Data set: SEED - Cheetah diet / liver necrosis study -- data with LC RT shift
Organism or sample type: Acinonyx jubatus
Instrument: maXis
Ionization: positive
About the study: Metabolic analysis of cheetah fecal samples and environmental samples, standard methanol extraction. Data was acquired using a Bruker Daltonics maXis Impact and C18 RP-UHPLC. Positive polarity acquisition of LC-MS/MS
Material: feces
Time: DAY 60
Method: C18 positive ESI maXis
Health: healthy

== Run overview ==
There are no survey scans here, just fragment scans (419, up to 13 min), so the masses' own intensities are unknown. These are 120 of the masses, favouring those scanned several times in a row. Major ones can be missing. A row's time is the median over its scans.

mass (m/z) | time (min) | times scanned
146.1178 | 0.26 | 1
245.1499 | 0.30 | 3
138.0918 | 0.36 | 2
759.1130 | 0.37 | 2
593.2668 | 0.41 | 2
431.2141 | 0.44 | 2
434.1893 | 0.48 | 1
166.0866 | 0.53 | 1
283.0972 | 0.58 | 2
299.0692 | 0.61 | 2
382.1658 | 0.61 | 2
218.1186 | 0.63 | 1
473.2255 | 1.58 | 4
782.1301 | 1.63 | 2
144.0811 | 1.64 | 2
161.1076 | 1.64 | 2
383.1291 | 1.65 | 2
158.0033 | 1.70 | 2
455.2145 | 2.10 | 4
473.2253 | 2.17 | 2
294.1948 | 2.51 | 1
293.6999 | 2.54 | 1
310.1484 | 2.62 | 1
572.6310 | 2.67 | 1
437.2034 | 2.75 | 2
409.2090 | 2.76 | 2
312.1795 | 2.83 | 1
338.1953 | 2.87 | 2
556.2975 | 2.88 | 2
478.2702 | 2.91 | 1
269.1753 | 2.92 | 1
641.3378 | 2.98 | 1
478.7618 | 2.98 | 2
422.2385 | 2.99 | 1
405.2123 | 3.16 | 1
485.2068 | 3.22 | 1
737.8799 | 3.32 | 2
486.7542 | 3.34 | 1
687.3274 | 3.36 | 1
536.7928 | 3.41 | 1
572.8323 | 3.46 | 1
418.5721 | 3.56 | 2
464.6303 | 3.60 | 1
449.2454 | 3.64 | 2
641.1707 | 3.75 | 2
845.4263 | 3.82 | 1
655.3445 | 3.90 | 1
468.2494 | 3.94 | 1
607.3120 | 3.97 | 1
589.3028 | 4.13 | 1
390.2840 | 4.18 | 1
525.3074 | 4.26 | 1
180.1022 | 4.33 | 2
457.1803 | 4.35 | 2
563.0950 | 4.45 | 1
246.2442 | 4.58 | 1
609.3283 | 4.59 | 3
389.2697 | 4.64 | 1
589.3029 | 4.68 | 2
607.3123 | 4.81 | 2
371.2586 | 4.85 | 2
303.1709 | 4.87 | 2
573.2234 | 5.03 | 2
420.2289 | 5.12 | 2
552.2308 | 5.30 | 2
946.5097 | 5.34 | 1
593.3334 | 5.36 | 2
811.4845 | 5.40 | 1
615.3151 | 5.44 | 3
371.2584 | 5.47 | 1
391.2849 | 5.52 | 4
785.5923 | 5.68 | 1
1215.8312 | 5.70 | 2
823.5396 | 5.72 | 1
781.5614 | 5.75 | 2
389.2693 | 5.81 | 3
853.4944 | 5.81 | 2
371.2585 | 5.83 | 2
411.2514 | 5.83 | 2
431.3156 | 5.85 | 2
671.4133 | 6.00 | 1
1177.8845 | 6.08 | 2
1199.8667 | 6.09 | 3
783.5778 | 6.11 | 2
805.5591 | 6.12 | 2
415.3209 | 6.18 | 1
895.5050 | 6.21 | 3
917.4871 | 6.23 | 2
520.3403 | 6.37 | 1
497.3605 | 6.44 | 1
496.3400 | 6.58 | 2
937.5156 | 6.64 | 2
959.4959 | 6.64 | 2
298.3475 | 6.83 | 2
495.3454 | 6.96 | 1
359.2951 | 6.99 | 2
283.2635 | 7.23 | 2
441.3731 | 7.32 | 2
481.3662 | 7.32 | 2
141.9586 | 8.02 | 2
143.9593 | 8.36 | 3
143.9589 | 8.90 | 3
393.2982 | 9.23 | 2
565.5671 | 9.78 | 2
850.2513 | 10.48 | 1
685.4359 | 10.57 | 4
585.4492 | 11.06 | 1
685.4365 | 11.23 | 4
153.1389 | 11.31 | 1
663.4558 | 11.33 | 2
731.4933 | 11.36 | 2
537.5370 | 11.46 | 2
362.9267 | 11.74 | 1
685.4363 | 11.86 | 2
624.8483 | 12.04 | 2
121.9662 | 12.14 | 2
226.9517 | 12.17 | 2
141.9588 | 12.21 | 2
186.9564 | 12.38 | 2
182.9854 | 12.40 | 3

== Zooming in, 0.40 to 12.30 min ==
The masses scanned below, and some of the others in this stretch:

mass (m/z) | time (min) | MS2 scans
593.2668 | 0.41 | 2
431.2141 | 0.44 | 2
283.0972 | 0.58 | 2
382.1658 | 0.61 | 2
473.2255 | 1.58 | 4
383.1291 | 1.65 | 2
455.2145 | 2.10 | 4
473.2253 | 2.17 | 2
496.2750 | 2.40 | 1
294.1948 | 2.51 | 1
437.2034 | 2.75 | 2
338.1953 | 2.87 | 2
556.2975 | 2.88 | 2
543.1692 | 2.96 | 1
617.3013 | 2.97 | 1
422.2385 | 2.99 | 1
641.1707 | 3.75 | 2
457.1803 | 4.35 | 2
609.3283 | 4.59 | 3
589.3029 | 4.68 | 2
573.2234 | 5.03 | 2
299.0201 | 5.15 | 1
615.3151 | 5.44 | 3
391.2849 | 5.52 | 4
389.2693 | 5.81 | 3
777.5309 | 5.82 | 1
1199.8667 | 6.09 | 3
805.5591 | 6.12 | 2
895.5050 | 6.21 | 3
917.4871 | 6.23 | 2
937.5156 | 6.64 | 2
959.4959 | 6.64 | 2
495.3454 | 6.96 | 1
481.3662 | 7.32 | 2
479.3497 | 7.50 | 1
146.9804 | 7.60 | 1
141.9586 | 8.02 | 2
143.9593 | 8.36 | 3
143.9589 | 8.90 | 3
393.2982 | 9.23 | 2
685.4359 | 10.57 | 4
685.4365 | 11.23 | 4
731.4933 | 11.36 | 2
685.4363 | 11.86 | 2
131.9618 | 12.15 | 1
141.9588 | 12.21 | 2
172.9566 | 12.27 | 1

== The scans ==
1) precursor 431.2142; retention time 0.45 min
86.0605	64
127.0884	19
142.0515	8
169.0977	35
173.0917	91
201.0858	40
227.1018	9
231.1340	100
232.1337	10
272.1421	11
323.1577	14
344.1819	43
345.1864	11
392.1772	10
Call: Likely formula C18H30N4O8 ([M+H]+, ion C18H31N4O8+).
Fragment ions:
86.0605 = C4H8NO+
169.0977 = C8H13N2O2+
173.0917 = C7H13N2O3+
231.1340 = C10H19N2O4+
232.1337 = C14H18NO2+
323.1577 = C11H23N4O7+
344.1819 = C15H26N3O6+ (loss of C3H5NO2)
Possible structures for C18H30N4O8 [M+H]+ (probability):
CC(C)C(NC(=O)C1CC(O)CN1C(=O)C1CC(O)CN1C(=O)C(N)CO)C(=O)O (in silico), p=18%
something else, p=82%

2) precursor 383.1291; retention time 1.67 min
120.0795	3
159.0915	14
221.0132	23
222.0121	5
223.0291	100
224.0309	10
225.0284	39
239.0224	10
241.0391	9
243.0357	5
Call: Ranked ion formulas (unconfirmed): C18H19N6O2S+, score 0.17. Fragments with one fitting formula: 159.0915 C10H11N2+.

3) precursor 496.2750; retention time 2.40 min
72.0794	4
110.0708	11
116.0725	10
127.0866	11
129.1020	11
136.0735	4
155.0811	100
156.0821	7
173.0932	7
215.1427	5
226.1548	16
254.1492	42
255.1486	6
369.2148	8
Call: Fragments with one fitting formula: 127.0866 C6H11N2O+, 110.0708 C5H8N3+.

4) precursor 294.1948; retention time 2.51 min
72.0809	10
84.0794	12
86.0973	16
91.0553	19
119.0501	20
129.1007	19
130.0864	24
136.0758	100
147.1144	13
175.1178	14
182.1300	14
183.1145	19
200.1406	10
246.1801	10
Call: Fragments with one fitting formula: 130.0864 C6H12NO2+, 72.0809 C4H10N+.

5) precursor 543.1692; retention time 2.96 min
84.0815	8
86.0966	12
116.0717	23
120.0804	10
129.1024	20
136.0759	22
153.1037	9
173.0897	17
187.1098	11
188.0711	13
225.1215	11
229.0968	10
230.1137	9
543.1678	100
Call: Fragments with one fitting formula: 136.0759 C8H10NO+, 129.1024 C6H13N2O+, 120.0804 C8H10N+, 86.0966 C5H12N+, 84.0815 C5H10N+. Commonly read as 136.0759 (tyrosine immonium), 120.0804 (phenylalanine immonium), 86.0966 (leucine or isoleucine immonium), though other structures fit.

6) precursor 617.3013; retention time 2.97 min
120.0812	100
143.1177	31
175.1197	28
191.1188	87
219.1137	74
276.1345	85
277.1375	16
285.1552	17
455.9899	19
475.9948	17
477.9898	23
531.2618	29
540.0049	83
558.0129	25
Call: Fragments with one fitting formula: 120.0812 C8H10N+. Commonly read as 120.0812 (phenylalanine immonium), though other structures fit.

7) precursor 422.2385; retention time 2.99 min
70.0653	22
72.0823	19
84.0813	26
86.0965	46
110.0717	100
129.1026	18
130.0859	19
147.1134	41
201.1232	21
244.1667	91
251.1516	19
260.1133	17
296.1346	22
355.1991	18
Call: Fragments with one fitting formula: 147.1134 C6H15N2O2+, 129.1026 C6H13N2O+, 110.0717 C5H8N3+, 86.0965 C5H12N+, 84.0813 C5H10N+, 70.0653 C4H8N+. Commonly read as 110.0717 (histidine immonium), 86.0965 (leucine or isoleucine immonium), 84.0813 (lysine or pipecolate immonium), though other structures fit.

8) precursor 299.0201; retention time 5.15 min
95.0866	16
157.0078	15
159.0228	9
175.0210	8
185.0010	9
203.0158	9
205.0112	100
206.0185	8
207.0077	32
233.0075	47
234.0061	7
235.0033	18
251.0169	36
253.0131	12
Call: Reads as metal adduct ion.

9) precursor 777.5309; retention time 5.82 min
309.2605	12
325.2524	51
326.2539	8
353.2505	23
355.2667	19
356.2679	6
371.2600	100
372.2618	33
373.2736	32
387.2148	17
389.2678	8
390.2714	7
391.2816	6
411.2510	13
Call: Ion formula probably C48H73O8+. A better scan would help confirm this.
Fragment ions:
325.2524 = C23H33O+
371.2600 = C24H35O3+
373.2736 = C24H37O3+
389.2678 = C24H37O4+

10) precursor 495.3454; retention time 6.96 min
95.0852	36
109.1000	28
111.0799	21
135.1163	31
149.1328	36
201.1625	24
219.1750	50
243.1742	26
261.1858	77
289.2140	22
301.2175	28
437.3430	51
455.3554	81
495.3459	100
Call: Likely formula C30H48O4 ([M+Na]+, ion C30H48NaO4+).
Fragment ions:
95.0852 = C7H11+
111.0799 = C7H11O+
135.1163 = C10H15+
149.1328 = C11H17+
219.1750 = C15H23O+
243.1742 = C17H23O+
261.1858 = C17H25O2+
289.2140 = C17H30NaO2+
301.2175 = C20H29O2+
437.3430 = C30H45O2+
495.3459 = precursor
Possible structures for C30H48O4 [M+Na]+ (probability):
Hederagenin, CC1(C)CCC2(C(=O)O)CCC3(C)C(=CCC4C5(C)CCC(O)C(C)(CO)C5CCC43C)C2C1, p=5%
CC1(C)CC(O)C2(C)CCC3(C)C(=CC(=O)C4C5(C)CCC(O)C(C)(CO)C5CCC43C)C2C1, p=5%
Maslinic acid, CC1(C)CCC2(C(=O)O)CCC3(C)C(=CCC4C5(C)CC(O)C(O)C(C)(C)C5CCC43C)C2C1, p=4%
Corosolic acid, CC1CCC2(C(=O)O)CCC3(C)C(=CCC4C5(C)CC(O)C(O)C(C)(C)C5CCC43C)C2C1C, p=3%
something else, p=83%

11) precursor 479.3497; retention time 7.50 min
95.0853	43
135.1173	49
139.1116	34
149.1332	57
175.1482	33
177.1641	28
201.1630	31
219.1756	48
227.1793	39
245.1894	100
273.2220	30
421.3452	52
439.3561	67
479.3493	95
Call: Fragments with one fitting formula: 149.1332 C11H17+, 135.1173 C10H15+, 95.0853 C7H11+.

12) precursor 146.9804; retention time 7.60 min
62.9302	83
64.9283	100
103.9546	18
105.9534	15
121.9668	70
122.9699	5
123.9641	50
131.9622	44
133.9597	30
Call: Reads as inorganic or metal-containing ion.

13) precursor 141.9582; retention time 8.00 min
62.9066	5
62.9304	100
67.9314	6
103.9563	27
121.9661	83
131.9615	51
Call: Reads as inorganic or metal-containing ion.

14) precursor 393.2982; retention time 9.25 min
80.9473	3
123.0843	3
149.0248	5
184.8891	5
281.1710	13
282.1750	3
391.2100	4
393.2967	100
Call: The ion is C22H42NaO4+. A better scan would help confirm this.

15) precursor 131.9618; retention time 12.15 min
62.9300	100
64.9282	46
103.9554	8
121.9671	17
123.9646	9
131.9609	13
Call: Reads as inorganic or metal-containing ion.

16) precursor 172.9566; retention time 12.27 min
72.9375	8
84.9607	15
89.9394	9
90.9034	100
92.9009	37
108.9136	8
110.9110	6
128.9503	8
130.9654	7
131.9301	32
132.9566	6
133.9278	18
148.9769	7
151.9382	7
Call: Reads as inorganic or metal-containing ion.

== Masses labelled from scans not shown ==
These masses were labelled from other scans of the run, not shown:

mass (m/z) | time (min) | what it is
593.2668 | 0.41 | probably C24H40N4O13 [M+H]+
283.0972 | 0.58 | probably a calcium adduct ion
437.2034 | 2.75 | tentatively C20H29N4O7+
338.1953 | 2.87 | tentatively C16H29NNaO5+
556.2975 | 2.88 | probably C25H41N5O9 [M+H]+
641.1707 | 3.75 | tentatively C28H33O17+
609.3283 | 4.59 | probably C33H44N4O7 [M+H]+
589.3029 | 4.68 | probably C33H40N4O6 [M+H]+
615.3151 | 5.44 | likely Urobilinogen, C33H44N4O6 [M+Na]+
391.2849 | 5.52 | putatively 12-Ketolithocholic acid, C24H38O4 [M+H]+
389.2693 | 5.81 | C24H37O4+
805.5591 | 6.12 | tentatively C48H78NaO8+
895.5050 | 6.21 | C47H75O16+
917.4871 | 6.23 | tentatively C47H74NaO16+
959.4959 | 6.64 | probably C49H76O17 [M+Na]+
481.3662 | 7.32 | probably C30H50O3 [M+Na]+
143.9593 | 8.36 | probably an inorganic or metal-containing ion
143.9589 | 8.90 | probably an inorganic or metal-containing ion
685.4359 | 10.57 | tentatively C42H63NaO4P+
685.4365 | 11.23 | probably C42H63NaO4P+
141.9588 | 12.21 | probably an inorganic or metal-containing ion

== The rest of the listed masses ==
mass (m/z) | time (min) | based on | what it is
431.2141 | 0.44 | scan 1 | probably C18H30N4O8 [M+H]+
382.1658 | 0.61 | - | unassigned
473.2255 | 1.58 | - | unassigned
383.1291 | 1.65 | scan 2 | unassigned
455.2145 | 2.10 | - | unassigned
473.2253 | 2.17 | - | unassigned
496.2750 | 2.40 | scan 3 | unassigned
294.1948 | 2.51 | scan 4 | unassigned
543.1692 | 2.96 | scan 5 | unassigned
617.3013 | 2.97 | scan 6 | unassigned
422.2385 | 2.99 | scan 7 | unassigned
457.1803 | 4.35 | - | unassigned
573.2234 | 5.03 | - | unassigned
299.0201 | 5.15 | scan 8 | probably a metal adduct ion
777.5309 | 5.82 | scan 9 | tentatively C48H73O8+
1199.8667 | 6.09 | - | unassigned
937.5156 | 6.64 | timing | probably [M+H]+ of the molecule that gives 959.4959 (C49H76O17)
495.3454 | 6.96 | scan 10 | probably C30H48O4 [M+Na]+
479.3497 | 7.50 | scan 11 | unassigned
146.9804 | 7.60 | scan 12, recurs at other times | probably an inorganic or metal-containing ion (perhaps background, or a peak's tail)
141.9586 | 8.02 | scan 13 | probably an inorganic or metal-containing ion
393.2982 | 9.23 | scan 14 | probably C22H42NaO4+
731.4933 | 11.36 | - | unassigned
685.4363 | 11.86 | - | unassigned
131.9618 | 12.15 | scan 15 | probably an inorganic or metal-containing ion
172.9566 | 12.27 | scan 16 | probably an inorganic or metal-containing ion

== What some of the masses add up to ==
- At 6.64 min, 2 masses probably come from one molecule, C49H76O17: 959.4959 [M+Na]+ and 937.5156 [M+H]+.